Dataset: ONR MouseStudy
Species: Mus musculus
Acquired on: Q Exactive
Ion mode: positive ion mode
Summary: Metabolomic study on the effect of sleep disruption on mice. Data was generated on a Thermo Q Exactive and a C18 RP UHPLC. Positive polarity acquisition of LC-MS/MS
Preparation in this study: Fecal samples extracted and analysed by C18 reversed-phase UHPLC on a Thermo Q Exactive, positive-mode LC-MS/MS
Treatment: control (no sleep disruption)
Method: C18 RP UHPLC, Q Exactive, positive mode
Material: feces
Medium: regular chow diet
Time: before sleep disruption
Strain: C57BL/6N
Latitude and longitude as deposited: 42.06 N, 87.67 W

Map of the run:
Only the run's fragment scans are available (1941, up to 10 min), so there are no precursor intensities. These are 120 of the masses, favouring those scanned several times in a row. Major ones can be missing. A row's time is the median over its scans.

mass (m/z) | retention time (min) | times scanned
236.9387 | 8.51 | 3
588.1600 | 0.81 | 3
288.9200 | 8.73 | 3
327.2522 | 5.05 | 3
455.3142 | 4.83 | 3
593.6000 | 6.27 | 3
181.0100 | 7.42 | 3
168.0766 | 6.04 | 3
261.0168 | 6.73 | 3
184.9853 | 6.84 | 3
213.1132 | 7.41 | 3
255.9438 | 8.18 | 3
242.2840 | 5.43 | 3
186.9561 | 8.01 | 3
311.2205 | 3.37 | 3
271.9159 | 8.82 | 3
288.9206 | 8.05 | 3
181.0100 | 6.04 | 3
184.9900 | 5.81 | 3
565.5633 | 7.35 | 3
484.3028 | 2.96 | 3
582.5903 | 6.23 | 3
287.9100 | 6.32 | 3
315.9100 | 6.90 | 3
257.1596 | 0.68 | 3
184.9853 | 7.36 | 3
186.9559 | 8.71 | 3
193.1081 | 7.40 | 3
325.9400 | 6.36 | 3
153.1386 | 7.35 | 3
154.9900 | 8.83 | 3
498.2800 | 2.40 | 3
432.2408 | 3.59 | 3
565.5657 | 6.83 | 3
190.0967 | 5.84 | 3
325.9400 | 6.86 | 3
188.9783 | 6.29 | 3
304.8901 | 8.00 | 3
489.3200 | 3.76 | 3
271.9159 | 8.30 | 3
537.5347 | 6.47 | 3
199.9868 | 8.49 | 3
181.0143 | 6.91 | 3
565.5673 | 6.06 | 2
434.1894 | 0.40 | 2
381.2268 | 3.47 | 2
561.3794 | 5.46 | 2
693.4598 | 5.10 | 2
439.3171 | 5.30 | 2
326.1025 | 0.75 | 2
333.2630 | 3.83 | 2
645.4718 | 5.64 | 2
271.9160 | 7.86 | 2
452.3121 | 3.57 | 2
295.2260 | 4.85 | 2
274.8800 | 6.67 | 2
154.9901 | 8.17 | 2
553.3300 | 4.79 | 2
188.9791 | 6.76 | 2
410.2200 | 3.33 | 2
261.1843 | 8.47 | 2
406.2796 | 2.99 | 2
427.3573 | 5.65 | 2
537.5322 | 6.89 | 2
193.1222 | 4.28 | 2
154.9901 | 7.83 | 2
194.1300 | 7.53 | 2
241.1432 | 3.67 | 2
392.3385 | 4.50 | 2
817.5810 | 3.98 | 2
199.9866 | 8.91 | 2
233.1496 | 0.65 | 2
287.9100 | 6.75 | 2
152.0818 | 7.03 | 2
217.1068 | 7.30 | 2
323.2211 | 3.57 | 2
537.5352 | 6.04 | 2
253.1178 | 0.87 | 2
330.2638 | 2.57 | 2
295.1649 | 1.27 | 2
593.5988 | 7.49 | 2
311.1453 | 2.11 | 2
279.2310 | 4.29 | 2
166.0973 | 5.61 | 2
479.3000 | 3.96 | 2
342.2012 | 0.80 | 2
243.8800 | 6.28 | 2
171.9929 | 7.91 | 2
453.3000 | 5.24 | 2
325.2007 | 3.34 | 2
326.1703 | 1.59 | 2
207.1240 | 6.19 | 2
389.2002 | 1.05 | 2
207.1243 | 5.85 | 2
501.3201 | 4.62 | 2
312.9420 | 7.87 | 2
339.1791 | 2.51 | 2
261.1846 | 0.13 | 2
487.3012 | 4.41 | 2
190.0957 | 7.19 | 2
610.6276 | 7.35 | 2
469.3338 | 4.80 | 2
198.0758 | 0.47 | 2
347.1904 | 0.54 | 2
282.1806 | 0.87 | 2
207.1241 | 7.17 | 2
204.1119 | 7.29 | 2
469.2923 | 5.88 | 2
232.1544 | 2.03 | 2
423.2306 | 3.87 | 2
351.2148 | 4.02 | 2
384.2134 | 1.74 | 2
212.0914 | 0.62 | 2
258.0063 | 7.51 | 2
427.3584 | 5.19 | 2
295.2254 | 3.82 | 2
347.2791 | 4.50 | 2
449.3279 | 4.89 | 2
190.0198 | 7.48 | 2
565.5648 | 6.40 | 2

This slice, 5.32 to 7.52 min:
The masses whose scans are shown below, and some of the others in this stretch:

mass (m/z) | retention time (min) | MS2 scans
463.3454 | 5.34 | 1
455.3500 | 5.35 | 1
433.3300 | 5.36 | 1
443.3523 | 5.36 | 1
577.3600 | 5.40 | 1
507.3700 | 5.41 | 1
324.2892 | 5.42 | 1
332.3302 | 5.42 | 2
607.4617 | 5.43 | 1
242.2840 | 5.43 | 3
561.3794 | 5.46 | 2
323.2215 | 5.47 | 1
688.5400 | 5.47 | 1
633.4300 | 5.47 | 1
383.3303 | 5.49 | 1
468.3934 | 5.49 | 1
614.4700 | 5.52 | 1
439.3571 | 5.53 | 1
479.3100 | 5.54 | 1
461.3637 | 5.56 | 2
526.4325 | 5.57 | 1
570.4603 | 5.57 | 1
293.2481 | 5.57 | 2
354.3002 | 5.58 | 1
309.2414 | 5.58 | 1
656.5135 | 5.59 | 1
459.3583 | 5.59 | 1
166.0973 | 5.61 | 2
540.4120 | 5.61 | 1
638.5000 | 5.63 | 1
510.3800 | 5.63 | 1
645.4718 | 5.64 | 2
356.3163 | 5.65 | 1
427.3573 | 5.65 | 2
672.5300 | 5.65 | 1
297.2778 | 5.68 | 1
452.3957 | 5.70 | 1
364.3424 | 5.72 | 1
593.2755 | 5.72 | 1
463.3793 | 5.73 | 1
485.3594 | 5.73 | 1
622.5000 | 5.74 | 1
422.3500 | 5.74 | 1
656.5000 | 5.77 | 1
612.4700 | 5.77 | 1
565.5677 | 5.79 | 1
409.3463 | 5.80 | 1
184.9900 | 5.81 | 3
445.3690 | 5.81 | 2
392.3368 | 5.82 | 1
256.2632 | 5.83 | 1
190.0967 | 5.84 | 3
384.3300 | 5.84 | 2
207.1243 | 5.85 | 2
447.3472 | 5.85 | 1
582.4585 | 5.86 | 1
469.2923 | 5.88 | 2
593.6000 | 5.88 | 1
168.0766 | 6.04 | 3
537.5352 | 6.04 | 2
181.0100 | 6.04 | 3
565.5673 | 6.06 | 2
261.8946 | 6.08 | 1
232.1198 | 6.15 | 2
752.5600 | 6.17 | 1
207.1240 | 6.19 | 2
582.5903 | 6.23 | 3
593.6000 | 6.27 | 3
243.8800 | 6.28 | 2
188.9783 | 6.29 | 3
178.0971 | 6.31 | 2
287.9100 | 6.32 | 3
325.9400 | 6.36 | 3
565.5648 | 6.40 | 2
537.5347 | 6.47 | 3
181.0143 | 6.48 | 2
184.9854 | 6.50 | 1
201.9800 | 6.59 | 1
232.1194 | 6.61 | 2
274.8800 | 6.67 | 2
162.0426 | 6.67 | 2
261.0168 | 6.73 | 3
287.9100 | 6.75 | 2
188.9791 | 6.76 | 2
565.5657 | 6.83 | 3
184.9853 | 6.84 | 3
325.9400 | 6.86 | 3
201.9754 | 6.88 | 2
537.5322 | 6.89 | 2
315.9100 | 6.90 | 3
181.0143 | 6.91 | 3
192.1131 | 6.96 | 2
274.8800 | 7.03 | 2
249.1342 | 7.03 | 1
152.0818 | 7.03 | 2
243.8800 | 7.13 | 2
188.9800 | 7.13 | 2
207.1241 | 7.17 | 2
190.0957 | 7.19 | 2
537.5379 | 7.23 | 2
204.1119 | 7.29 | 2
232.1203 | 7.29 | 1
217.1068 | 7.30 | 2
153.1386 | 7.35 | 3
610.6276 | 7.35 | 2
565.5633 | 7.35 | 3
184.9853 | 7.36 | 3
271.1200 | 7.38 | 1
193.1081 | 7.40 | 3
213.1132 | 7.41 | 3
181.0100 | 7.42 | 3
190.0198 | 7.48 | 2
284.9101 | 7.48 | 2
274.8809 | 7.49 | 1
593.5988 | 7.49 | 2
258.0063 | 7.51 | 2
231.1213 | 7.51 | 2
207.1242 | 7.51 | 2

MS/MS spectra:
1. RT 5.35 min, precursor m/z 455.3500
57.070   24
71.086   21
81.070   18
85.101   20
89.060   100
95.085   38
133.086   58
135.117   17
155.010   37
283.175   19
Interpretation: The ion is C30H47O3+. Estimated probability 0.98. Likely class: Prenol lipids.
Assigned peaks:
- 57.070 = C4H9+
- 71.086 = C5H11+
- 81.070 = C6H9+
- 85.101 = C6H13+
- 95.085 = C7H11+
- 135.117 = C10H15+

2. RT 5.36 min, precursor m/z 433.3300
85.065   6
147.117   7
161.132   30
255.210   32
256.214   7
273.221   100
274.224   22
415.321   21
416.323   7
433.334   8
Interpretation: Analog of Tigogenin (CC1CCC2(OC1)OC1CC3C4CCC5CC(O)CCC5(C)C4CCC3(C)C1C2C); mass difference +15.9949, +O. (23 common, 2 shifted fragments) Formula C27H44O4, [M+H]+. Treat the relationship as a lead only.
Assigned peaks:
- 85.065 = C5H9O+
- 147.117 = C11H15+
- 161.132 = C12H17+
- 255.210 = C19H27+ (C8H18O4 lost)
- 273.221 = C19H29O+ (C8H16O3 lost)
- 433.334 = precursor

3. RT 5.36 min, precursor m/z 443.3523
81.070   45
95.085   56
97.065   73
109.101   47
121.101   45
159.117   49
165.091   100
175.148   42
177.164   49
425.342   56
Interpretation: Level 3: related to the [M+H]+ ion of 22-Hydoxy-2-hopen-1-one, CC(C)(O)C1CCC2(C)C1CCC1(C)C2CCC2C3(C)C(=O)C=CC(C)(C)C3CCC21C, with +O -CH2 (+1.9793 Da). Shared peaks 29, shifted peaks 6. Formula C29H46O3, [M+H]+. The link is tentative.
Assigned peaks:
- 81.070 = C6H9+
- 95.085 = C7H11+
- 97.065 = C6H9O+
- 109.101 = C8H13+
- 159.117 = C12H15+
- 175.148 = C13H19+
- 177.164 = C13H21+
- 425.342 = C29H45O2+ (H2O lost)

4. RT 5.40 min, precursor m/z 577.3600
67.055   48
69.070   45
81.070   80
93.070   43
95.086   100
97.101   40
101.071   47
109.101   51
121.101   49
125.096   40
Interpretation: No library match. Formula candidates: C29H53O11+ 0.16. Low-mass fragments fit 109.101 C8H13+, 101.071 C4H9N2O+, 97.101 C7H13+, 95.086 C7H11+, 93.070 C7H9+, 81.070 C6H9+, 69.070 C5H9+, 67.055 C5H7+.

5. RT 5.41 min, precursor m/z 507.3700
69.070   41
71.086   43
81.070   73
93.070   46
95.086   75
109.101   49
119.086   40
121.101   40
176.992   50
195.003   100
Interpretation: Best ion formula, uncertain: C30H51O6+. Estimated probability 0.69.
Assigned peaks:
- 69.070 = C5H9+
- 71.086 = C5H11+
- 81.070 = C6H9+
- 93.070 = C7H9+
- 95.086 = C7H11+
- 109.101 = C8H13+
- 119.086 = C9H11+

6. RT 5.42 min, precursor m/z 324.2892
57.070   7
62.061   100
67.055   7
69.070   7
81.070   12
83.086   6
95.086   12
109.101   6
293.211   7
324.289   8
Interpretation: Lipid NAE 18:2 (C20H37NO2, [M+H]+); chains and positions are not fixed. Estimated probability 0.96.
Assigned peaks:
- 57.070 = C4H9+
- 62.061 = C2H8NO+
- 67.055 = C5H7+
- 69.070 = C5H9+
- 81.070 = C6H9+
- 83.086 = C6H11+
- 95.086 = C7H11+
- 109.101 = C8H13+
- 324.289 = precursor

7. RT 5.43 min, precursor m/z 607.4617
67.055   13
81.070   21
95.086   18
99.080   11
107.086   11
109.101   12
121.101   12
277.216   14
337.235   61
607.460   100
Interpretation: Best ion formula, uncertain: C36H63O7+. This ion alone may not settle the call. Estimated probability 0.89.
Assigned peaks:
- 67.055 = C5H7+
- 81.070 = C6H9+
- 95.086 = C7H11+
- 99.080 = C6H11O+
- 107.086 = C8H11+
- 109.101 = C8H13+
- 277.216 = C18H29O2+
- 337.235 = C20H33O4+
- 607.460 = precursor

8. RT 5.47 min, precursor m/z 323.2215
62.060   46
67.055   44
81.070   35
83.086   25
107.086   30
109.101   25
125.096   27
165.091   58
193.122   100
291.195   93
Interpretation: A weak lead: FA 18:4;O2 methyl ester, C19H30O4, [M+H]+. Estimated probability 0.51.
Assigned peaks:
- 67.055 = C5H7+
- 81.070 = C6H9+
- 83.086 = C6H11+
- 107.086 = C8H11+
- 109.101 = C8H13+
- 125.096 = C8H13O+ (C11H18O3 lost)
- 165.091 = C10H13O2+ (C9H18O2 lost)
- 193.122 = C12H17O2+ (C7H14O2 lost)
- 291.195 = C18H27O3+ (CH4O lost)

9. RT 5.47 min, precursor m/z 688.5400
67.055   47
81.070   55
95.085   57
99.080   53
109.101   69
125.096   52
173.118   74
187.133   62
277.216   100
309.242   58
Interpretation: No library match. Formula candidates: C38H74NO9+ 0.12. Low-mass fragments fit 109.101 C8H13+, 95.085 C7H11+, 81.070 C6H9+, 67.055 C5H7+.

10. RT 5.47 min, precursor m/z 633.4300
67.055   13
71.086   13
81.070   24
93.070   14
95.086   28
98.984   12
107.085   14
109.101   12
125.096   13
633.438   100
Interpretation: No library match. Formula candidates: C37H62O6P+ 0.09. Low-mass fragments fit 109.101 C8H13+, 107.085 C8H11+, 95.086 C7H11+, 93.070 C7H9+, 81.070 C6H9+, 71.086 C5H11+, 67.055 C5H7+.

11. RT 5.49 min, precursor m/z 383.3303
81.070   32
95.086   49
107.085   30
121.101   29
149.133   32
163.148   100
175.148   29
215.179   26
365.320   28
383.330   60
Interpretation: The ion is C27H43O+. Estimated probability 1.00. Likely class: Steroids and steroid derivatives.
Assigned peaks:
- 81.070 = C6H9+
- 95.086 = C7H11+
- 107.085 = C8H11+
- 149.133 = C11H17+
- 163.148 = C12H19+
- 175.148 = C13H19+
- 215.179 = C16H23+ (C11H20O lost)
- 365.320 = C27H41+ (H2O lost)
- 383.330 = precursor

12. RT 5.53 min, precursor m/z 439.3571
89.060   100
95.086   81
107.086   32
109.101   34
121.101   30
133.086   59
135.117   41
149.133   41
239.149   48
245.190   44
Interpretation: The ion is C30H47O2+. Estimated probability 0.96.
Assigned peaks:
- 95.086 = C7H11+
- 107.086 = C8H11+
- 109.101 = C8H13+
- 135.117 = C10H15+
- 149.133 = C11H17+
- 245.190 = C17H25O+ (C13H22O lost)

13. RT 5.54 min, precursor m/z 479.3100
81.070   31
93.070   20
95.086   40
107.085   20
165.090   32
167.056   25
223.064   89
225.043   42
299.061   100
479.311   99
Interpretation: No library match. Formula: undetermined. Low-mass fragments fit 107.085 C8H11+, 95.086 C7H11+, 93.070 C7H9+, 81.070 C6H9+.

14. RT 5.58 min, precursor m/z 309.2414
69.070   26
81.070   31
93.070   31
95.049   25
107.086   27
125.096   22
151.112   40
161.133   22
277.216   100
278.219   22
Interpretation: The ion is C19H33O3+. Estimated probability 1.00. Likely class: Fatty Acyls.
Assigned peaks:
- 69.070 = C5H9+
- 81.070 = C6H9+
- 93.070 = C7H9+
- 95.049 = C6H7O+
- 107.086 = C8H11+
- 125.096 = C8H13O+ (C11H20O2 lost)
- 151.112 = C10H15O+ (C9H18O2 lost)
- 161.133 = C12H17+ (C7H16O3 lost)
- 277.216 = C18H29O2+ (CH4O lost)

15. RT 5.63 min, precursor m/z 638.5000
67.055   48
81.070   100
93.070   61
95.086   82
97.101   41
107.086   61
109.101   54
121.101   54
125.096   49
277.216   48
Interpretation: Best ion formula, uncertain: C37H68NO7+. Estimated probability 0.70.
Assigned peaks:
- 67.055 = C5H7+
- 81.070 = C6H9+
- 93.070 = C7H9+
- 95.086 = C7H11+
- 97.101 = C7H13+
- 107.086 = C8H11+
- 109.101 = C8H13+
- 125.096 = C8H13O+
- 277.216 = C18H29O2+

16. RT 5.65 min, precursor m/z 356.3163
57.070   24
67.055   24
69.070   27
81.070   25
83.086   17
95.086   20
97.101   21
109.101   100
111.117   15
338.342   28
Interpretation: The ion is C21H42NO3+. Estimated probability 1.00.
Assigned peaks:
- 57.070 = C4H9+
- 67.055 = C5H7+
- 69.070 = C5H9+
- 81.070 = C6H9+
- 83.086 = C6H11+
- 95.086 = C7H11+
- 97.101 = C7H13+
- 109.101 = C8H13+
- 111.117 = C8H15+

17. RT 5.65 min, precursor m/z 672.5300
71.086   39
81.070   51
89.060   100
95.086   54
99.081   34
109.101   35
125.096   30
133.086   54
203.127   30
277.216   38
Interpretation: Likely formula C34H70O11 ([M+NH4]+, ion C34H74NO11+). Estimated probability 0.81. Likely class: Organooxygen compounds. A better scan would help confirm this.
Structure candidates for C34H70O11 [M+NH4]+, most likely first:
- CCCCCCCCCCCCCCOCCOCCOCCOCCOCCOCCOCCOCCOCCOCCO: 0.47
- other: 0.53
Assigned peaks:
- 71.086 = C5H11+
- 81.070 = C6H9+
- 89.060 = C4H9O2+
- 95.086 = C7H11+
- 99.081 = C6H11O+
- 109.101 = C8H13+
- 125.096 = C8H13O+
- 203.127 = C10H19O4+
- 277.216 = C18H29O2+

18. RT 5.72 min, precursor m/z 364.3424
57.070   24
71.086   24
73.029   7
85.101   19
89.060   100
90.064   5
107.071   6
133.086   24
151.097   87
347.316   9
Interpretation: [M+NH4]+ of C20H42O4; a weak lead is 2-[2-(2-tetradecoxyethoxy)ethoxy]ethanol, CCCCCCCCCCCCCCOCCOCCOCCO or something close to it. Estimated probability 0.59. Likely class: Organooxygen compounds.
Assigned peaks:
- 57.070 = C4H9+
- 71.086 = C5H11+
- 73.029 = C3H5O2+
- 85.101 = C6H13+
- 107.071 = C4H11O3+
- 151.097 = C6H15O4+
- 347.316 = C20H43O4+ (NH3 lost)

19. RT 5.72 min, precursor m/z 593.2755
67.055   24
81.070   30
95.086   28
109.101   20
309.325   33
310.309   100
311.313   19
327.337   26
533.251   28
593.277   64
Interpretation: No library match. Formula: undetermined. Low-mass fragments fit 109.101 C8H13+, 95.086 C7H11+, 81.070 C6H9+, 67.055 C5H7+.

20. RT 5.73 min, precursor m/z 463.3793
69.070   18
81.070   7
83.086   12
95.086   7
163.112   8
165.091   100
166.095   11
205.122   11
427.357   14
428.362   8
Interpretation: [M+H]+ of C29H50O4; a weak lead is Cc1c(C)c2c(c(C)c1O)CCC(C)(CCCC(C)CCCC(C)(O)CCCC(C)(C)O)O2 or something close to it. Estimated probability 0.51. Likely class: Prenol lipids.
Structure candidates for C29H50O4 [M+H]+, most likely first:
- Cc1c(C)c2c(c(C)c1O)CCC(C)(CCCC(C)CCCC(C)(O)CCCC(C)(C)O)O2: 0.15
- Cc1c(C)c2c(c(C)c1O)CCC(C)(CCCC(C)CC(O)CC(C)CCCC(C)(C)O)O2: 0.05
- other: 0.80
Assigned peaks:
- 69.070 = C5H9+
- 81.070 = C6H9+
- 83.086 = C6H11+
- 95.086 = C7H11+
- 163.112 = C11H15O+
- 165.091 = C10H13O2+
- 205.122 = C13H17O2+
- 427.357 = C29H47O2+ (2 H2O lost)

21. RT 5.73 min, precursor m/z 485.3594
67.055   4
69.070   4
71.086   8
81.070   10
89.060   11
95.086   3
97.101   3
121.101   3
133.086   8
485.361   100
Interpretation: Elutes with scan 20, and together they fit one molecule, C29H50O4, as [M+H]+ there and [M+Na]+ here. The ion is then C29H50NaO4+.
Assigned peaks:
- 67.055 = C5H7+
- 69.070 = C5H9+
- 71.086 = C5H11+
- 81.070 = C6H9+
- 95.086 = C7H11+
- 97.101 = C7H13+
- 485.361 = precursor

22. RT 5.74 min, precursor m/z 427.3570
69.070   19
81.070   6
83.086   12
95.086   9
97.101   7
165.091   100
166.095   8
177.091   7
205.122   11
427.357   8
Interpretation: Likely formula C29H46O2 ([M+H]+, ion C29H47O2+). Estimated probability 0.84. Likely class: Prenol lipids.
Structure candidates for C29H46O2 [M+H]+, most likely first:
- CC(C)=CCCC(C)=CCCC(C)CCCC1(C)CCc2c(C)c(O)c(C)c(C)c2O1: 0.49
- other: 0.51
Assigned peaks:
- 69.070 = C5H9+
- 81.070 = C6H9+
- 83.086 = C6H11+
- 95.086 = C7H11+
- 97.101 = C7H13+
- 165.091 = C10H13O2+
- 177.091 = C11H13O2+
- 205.122 = C13H17O2+
- 427.357 = precursor

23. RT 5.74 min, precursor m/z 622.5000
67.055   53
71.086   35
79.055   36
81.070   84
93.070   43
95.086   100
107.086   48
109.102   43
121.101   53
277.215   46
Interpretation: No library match. Formula candidates: C37H68NO6+ 0.22. Low-mass fragments fit 109.102 C8H13+, 107.086 C8H11+, 95.086 C7H11+, 93.070 C7H9+, 81.070 C6H9+, 79.055 C6H7+, 71.086 C5H11+, 67.055 C5H7+.

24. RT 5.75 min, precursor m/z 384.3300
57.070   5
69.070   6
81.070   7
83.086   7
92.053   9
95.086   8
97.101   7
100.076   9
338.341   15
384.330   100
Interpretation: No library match. Formula candidates: C23H46NOS+ 0.67. Top candidate: [M+H]+ of C23H45NOS. If C23H46NOS+: peaks explained: 338.341 C22H44NO+, 100.076 C5H10NO+, 97.101 C7H13+, 95.086 C7H11+, 92.053 C3H10NS+, 83.086 C6H11+, 81.070 C6H9+, 69.070 C5H9+, 57.070 C4H9+.

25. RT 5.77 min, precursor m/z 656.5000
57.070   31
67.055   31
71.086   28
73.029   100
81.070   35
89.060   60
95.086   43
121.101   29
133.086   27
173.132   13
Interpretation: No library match. Formula: undetermined. Low-mass fragments fit 95.086 C7H11+, 89.060 C4H9O2+, 81.070 C6H9+, 73.029 C3H5O2+, 71.086 C5H11+, 67.055 C5H7+, 57.070 C4H9+. Possible markers: 89.060 (polyethylene glycol unit).

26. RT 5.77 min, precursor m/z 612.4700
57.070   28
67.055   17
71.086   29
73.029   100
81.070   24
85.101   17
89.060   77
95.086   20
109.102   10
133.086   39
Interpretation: Likely formula C31H62O10 ([M+NH4]+, ion C31H66NO10+). A better scan would help confirm this. Estimated probability 0.89.
Assigned peaks:
- 57.070 = C4H9+
- 67.055 = C5H7+
- 71.086 = C5H11+
- 73.029 = C3H5O2+
- 81.070 = C6H9+
- 85.101 = C6H13+
- 89.060 = C4H9O2+
- 95.086 = C7H11+
- 109.102 = C8H13+

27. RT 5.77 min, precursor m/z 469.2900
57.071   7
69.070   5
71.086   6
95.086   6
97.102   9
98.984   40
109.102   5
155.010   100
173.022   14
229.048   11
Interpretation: Probably LPG O-16:1, C22H45O8P, as [M+H]+. A better scan would help confirm this. Estimated probability 0.80.
Assigned peaks:
- 57.071 = C4H9+
- 69.070 = C5H9+
- 71.086 = C5H11+
- 95.086 = C7H11+
- 97.102 = C7H13+
- 98.984 = H4O4P+
- 109.102 = C8H13+
- 155.010 = C3H8O5P+
- 173.022 = C3H10O6P+

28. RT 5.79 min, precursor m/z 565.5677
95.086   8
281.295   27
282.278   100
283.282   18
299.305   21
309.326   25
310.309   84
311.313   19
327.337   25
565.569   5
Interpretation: [M+H]+ of C36H72N2O2; probably N-[2-(hexadecanoylamino)ethyl]octadecanamide, CCCCCCCCCCCCCCCCCC(=O)NCCNC(=O)CCCCCCCCCCCCCCC or a near isomer. Estimated probability 0.73. Likely class: Fatty Acyls.
Assigned peaks:
- 95.086 = C7H11+
- 281.295 = C18H37N2+
- 282.278 = C18H36NO+
- 299.305 = C18H39N2O+
- 309.326 = C20H41N2+
- 310.309 = C20H40NO+
- 327.337 = C20H43N2O+
- 565.569 = precursor

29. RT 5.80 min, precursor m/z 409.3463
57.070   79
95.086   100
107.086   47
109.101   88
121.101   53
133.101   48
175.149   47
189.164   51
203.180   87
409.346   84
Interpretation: The ion is C29H45O+. Estimated probability 0.91.
Assigned peaks:
- 57.070 = C4H9+
- 95.086 = C7H11+
- 107.086 = C8H11+
- 109.101 = C8H13+
- 175.149 = C13H19+
- 189.164 = C14H21+
- 203.180 = C15H23+
- 409.346 = precursor

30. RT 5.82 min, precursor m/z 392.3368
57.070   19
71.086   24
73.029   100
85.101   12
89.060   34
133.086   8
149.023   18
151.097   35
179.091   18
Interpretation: Likely formula C21H42O5 ([M+NH4]+, ion C21H46NO5+). Estimated probability 0.78.
Structure candidates for C21H42O5 [M+NH4]+, most likely first:
- CCCCCCCCCCCCCCOCCOCCOCCOC=O (in silico): 0.19
- other: 0.81
Assigned peaks:
- 57.070 = C4H9+
- 71.086 = C5H11+
- 73.029 = C3H5O2+
- 85.101 = C6H13+
- 151.097 = C6H15O4+
- 179.091 = C7H15O5+

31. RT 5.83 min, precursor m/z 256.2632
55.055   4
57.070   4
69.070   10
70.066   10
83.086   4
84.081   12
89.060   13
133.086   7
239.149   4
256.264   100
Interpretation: Best ion formula, uncertain: C16H34NO+. Estimated probability 0.79.
Assigned peaks:
- 55.055 = C4H7+
- 57.070 = C4H9+ (C12H25NO lost)
- 69.070 = C5H9+ (C11H25NO lost)
- 70.066 = C4H8N+ (C12H26O lost)
- 83.086 = C6H11+ (C10H23NO lost)
- 84.081 = C5H10N+ (C11H24O lost)
- 256.264 = precursor

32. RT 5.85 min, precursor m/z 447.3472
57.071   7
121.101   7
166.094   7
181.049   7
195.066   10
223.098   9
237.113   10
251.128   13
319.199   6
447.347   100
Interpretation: Best ion formula, uncertain: C28H47O4+. Estimated probability 0.52.
Assigned peaks:
- 57.071 = C4H9+
- 181.049 = C9H9O4+
- 195.066 = C10H11O4+
- 223.098 = C12H15O4+
- 237.113 = C13H17O4+
- 251.128 = C14H19O4+ (C14H28 lost)
- 447.347 = precursor

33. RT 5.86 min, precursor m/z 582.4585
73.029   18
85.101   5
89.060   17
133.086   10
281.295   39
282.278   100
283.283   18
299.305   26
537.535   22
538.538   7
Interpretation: Best ion formula, uncertain: C30H64NO9+. Estimated probability 0.56.
Assigned peaks:
- 73.029 = C3H5O2+
- 85.101 = C6H13+
- 89.060 = C4H9O2+
- 282.278 = C18H36NO+

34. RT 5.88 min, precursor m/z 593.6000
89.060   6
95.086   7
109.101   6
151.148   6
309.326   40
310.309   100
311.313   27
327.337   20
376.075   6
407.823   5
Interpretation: [M+H]+ of C38H76N2O2; probably CCCCCCCCCCCCCCCCCC(=O)NCCNC(=O)CCCCCCCCCCCCCCCCC or a near isomer. Estimated probability 0.73. Likely class: Fatty Acyls.
Assigned peaks:
- 95.086 = C7H11+
- 109.101 = C8H13+
- 151.148 = C11H19+
- 309.326 = C20H41N2+
- 310.309 = C20H40NO+
- 327.337 = C20H43N2O+

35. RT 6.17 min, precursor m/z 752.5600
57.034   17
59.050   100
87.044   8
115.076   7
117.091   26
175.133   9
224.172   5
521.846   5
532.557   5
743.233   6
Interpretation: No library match. Formula: undetermined. Low-mass fragments fit 87.044 C4H7O2+, 59.050 C3H7O+, 57.034 C3H5O+.

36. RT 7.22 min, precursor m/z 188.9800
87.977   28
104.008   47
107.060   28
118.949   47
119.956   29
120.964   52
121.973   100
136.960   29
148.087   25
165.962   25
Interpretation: Reads as inorganic or metal-containing ion. A better scan would help confirm this. Estimated probability 0.78.

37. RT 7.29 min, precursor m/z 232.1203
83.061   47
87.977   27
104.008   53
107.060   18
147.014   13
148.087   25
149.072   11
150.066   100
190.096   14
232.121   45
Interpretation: Likely formula C11H13N5O ([M+H]+, ion C11H14N5O+). A better scan would help confirm this. Estimated probability 0.73.
Assigned peaks:
- 83.061 = C4H7N2+ (C7H7N3O lost)
- 107.060 = C6H7N2+ (C5H7N3O lost)
- 148.087 = C8H10N3+ (C3H4N2O lost)
- 149.072 = C8H9N2O+ (C3H5N3 lost)
- 150.066 = C7H8N3O+ (C4H6N2 lost)
- 190.096 = C10H12N3O+ (CH2N2 lost)
- 232.121 = precursor

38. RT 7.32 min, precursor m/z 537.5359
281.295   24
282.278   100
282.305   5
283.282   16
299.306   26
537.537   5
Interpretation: [M+H]+ of C34H68N2O2; a weak lead is N-[2-(hexadecanoylamino)ethyl]hexadecanamide, CCCCCCCCCCCCCCCC(=O)NCCNC(=O)CCCCCCCCCCCCCCC or something close to it. Estimated probability 0.68. Likely class: Fatty Acyls.
Assigned peaks:
- 281.295 = C18H37N2+
- 282.278 = C18H36NO+
- 299.306 = C18H39N2O+
- 537.537 = precursor

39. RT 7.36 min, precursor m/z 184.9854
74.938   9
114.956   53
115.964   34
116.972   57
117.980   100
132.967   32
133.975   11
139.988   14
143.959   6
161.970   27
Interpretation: Reads as inorganic or metal-containing ion. Estimated probability 0.80.

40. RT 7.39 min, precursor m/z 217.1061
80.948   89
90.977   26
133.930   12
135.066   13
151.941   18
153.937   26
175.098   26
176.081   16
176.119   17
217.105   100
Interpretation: Best ion formula, uncertain: C9H14N4NaO+. This ion alone may not settle the call.

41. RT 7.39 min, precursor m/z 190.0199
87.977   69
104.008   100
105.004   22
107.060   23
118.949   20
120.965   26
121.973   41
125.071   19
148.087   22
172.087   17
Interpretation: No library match. Formula: undetermined.

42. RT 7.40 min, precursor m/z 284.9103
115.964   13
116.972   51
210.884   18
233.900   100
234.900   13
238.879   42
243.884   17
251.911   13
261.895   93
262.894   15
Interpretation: Reads as inorganic or metal-containing ion. Estimated probability 0.80.

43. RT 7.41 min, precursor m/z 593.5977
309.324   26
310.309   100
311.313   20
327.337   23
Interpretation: [M+H]+ of C38H76N2O2; probably CCCCCCCCCCCCCCCCCC(=O)NCCNC(=O)CCCCCCCCCCCCCCCCC or a near isomer. Estimated probability 0.75. Likely class: Fatty Acyls.
Assigned peaks:
- 309.324 = C20H41N2+
- 310.309 = C20H40NO+
- 327.337 = C20H43N2O+

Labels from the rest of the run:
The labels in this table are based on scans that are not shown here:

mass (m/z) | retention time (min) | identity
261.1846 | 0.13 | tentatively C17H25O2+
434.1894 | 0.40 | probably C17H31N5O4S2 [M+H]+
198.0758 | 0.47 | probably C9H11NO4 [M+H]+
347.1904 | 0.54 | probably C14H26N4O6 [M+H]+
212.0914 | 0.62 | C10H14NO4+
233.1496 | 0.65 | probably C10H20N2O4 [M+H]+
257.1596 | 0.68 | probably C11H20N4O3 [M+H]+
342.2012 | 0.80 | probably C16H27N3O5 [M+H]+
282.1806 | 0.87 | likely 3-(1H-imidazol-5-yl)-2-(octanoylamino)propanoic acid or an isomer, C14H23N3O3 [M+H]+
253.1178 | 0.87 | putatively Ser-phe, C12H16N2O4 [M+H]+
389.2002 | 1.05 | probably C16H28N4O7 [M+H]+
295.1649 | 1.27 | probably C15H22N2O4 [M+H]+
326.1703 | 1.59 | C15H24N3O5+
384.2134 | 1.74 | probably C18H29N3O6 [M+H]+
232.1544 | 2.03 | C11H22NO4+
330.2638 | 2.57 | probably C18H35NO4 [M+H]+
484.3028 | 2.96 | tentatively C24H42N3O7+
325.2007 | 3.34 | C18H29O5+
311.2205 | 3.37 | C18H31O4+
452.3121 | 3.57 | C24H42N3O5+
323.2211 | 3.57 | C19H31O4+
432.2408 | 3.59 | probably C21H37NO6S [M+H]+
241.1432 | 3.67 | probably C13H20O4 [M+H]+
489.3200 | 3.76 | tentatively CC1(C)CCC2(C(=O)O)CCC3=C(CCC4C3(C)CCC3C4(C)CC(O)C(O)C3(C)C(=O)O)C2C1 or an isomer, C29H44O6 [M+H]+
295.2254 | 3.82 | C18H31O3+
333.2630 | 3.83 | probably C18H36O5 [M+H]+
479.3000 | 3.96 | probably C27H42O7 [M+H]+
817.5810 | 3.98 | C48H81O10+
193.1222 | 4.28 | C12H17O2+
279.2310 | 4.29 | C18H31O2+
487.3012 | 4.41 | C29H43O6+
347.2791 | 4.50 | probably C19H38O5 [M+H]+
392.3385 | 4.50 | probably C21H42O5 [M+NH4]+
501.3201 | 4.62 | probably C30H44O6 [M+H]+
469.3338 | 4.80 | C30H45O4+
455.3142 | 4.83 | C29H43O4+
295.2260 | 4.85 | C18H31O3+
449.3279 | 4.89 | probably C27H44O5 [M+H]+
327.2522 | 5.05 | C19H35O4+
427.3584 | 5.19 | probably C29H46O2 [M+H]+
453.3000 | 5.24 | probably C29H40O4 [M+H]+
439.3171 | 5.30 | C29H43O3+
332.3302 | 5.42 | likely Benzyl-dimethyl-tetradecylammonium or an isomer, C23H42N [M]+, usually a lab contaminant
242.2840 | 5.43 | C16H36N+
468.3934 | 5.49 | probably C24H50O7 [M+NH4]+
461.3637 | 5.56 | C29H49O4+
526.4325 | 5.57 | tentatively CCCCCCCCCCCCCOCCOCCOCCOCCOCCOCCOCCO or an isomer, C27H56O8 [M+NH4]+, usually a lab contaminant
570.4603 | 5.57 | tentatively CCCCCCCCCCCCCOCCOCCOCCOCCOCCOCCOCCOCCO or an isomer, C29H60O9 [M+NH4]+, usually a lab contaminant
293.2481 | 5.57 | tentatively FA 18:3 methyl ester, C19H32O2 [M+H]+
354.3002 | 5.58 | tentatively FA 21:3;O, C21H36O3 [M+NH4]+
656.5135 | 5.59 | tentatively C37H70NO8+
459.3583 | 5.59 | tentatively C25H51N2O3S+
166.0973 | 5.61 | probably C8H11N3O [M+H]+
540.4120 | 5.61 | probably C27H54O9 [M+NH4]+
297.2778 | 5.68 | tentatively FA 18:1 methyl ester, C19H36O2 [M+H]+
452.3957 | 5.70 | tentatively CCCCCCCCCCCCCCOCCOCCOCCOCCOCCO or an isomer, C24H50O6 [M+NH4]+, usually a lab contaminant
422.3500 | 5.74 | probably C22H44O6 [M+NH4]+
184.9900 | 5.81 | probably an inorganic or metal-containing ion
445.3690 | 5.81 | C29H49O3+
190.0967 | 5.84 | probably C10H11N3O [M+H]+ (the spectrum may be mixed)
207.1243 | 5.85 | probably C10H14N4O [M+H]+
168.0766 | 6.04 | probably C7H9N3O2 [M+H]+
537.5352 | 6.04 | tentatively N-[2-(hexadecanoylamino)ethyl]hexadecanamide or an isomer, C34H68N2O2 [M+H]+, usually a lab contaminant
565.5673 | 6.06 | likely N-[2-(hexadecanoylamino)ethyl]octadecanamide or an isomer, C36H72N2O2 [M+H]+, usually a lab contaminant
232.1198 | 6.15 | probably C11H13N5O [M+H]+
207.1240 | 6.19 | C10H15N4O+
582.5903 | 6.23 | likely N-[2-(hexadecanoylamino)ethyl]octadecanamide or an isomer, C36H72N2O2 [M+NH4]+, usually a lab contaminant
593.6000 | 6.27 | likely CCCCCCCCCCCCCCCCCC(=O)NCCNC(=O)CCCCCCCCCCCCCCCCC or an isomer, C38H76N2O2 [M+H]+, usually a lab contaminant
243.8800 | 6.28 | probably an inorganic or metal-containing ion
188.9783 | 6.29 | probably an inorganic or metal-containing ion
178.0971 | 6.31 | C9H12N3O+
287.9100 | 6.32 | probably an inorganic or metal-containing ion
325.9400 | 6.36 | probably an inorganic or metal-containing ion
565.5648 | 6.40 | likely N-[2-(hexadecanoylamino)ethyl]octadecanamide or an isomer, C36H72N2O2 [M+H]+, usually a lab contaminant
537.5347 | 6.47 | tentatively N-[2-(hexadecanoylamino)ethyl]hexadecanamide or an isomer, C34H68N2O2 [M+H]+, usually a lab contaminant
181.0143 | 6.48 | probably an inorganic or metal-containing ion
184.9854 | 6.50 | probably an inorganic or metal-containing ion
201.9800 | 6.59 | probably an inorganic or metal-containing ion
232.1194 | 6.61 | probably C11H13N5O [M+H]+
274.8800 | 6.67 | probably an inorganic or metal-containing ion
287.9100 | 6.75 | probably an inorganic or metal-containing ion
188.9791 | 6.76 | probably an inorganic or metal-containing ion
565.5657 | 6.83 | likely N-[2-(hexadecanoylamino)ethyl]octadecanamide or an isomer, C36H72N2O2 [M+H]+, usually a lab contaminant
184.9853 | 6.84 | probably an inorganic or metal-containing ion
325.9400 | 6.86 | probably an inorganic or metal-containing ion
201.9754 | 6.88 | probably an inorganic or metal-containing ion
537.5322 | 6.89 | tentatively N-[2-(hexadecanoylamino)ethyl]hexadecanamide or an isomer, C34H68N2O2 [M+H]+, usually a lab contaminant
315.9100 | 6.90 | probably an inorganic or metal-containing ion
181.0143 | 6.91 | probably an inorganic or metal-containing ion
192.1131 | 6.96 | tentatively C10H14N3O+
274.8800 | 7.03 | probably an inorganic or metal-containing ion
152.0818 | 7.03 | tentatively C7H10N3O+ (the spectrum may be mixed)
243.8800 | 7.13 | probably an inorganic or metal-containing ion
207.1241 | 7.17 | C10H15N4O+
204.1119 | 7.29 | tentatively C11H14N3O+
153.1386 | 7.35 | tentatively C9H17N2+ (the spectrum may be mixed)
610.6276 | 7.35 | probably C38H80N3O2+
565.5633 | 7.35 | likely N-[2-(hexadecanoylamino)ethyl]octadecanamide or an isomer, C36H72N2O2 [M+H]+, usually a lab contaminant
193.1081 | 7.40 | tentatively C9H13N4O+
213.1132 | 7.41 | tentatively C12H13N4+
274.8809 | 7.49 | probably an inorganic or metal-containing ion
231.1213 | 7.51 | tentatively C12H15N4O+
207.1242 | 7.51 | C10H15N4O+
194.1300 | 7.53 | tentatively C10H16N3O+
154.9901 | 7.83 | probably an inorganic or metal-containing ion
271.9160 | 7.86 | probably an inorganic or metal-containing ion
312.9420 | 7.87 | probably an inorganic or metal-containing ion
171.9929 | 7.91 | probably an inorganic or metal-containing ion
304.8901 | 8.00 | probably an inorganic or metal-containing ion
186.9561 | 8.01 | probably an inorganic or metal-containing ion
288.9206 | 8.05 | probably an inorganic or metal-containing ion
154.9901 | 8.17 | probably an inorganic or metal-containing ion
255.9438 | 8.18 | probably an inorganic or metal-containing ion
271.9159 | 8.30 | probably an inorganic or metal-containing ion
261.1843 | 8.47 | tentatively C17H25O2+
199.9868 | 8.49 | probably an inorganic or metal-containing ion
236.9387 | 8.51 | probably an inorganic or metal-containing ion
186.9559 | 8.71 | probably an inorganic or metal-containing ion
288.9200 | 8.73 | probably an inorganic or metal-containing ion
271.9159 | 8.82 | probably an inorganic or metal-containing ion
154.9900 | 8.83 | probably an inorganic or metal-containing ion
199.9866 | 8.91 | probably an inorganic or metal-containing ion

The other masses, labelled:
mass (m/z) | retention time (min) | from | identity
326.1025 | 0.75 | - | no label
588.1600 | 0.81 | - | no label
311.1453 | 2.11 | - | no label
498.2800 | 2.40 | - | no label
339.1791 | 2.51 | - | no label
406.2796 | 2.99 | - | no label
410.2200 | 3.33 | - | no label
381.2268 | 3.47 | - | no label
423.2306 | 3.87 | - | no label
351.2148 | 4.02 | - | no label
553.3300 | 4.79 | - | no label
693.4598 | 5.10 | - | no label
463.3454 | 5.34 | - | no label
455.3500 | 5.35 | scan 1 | C30H47O3+
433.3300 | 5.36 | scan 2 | probably C27H44O4 [M+H]+
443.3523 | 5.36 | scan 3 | probably C29H46O3 [M+H]+
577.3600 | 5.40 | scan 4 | no label
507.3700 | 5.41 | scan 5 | tentatively C30H51O6+
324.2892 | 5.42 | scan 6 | NAE 18:2, C20H37NO2 [M+H]+
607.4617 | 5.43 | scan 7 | tentatively C36H63O7+
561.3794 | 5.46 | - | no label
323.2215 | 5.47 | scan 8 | tentatively FA 18:4;O2 methyl ester, C19H30O4 [M+H]+
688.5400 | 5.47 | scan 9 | no label
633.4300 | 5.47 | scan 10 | no label
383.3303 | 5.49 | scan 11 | C27H43O+
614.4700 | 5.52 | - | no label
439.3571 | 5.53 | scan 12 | C30H47O2+
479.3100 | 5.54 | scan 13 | no label
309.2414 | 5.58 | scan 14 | C19H33O3+
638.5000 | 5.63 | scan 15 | tentatively C37H68NO7+
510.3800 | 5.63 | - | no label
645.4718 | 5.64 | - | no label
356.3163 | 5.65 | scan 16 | C21H42NO3+
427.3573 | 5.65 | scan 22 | probably C29H46O2 [M+H]+
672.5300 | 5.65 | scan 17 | probably C34H70O11 [M+NH4]+
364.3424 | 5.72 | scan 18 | tentatively 2-[2-(2-tetradecoxyethoxy)ethoxy]ethanol or an isomer, C20H42O4 [M+NH4]+, usually a lab contaminant
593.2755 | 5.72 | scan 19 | no label
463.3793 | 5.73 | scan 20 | tentatively Cc1c(C)c2c(c(C)c1O)CCC(C)(CCCC(C)CCCC(C)(O)CCCC(C)(C)O)O2 or an isomer, C29H50O4 [M+H]+
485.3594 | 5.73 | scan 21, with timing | probably [M+Na]+ of the molecule that gives 463.3793 (C29H50O4)
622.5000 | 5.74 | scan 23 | no label
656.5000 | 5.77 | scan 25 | no label
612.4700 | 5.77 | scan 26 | probably C31H62O10 [M+NH4]+
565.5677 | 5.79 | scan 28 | likely N-[2-(hexadecanoylamino)ethyl]octadecanamide or an isomer, C36H72N2O2 [M+H]+, usually a lab contaminant
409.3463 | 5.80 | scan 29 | C29H45O+
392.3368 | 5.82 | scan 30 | probably C21H42O5 [M+NH4]+
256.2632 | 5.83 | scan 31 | tentatively C16H34NO+
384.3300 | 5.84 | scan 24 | no label
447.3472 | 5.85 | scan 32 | tentatively C28H47O4+
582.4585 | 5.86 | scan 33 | tentatively C30H64NO9+
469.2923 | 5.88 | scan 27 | likely LPG O-16:1, C22H45O8P [M+H]+
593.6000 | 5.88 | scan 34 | likely CCCCCCCCCCCCCCCCCC(=O)NCCNC(=O)CCCCCCCCCCCCCCCCC or an isomer, C38H76N2O2 [M+H]+, usually a lab contaminant
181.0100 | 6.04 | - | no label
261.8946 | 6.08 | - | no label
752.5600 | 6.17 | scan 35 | no label
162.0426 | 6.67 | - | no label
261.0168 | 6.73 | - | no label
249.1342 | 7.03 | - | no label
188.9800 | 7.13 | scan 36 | probably an inorganic or metal-containing ion
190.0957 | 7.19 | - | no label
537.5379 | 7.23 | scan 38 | tentatively N-[2-(hexadecanoylamino)ethyl]hexadecanamide or an isomer, C34H68N2O2 [M+H]+, usually a lab contaminant
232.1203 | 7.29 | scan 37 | probably C11H13N5O [M+H]+
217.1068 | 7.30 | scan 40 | tentatively C9H14N4NaO+
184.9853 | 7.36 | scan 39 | probably an inorganic or metal-containing ion
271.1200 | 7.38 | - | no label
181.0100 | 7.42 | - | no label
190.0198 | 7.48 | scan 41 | no label
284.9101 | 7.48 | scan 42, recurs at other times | probably an inorganic or metal-containing ion (perhaps background, or a peak's tail)
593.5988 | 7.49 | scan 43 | likely CCCCCCCCCCCCCCCCCC(=O)NCCNC(=O)CCCCCCCCCCCCCCCCC or an isomer, C38H76N2O2 [M+H]+, usually a lab contaminant
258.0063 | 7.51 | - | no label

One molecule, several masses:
- At 5.73 min, 2 masses probably come from one molecule, tentatively Cc1c(C)c2c(c(C)c1O)CCC(C)(CCCC(C)CCCC(C)(O)CCCC(C)(C)O)O2 or an isomer (C29H50O4): 463.3793 [M+H]+ and 485.3594 [M+Na]+.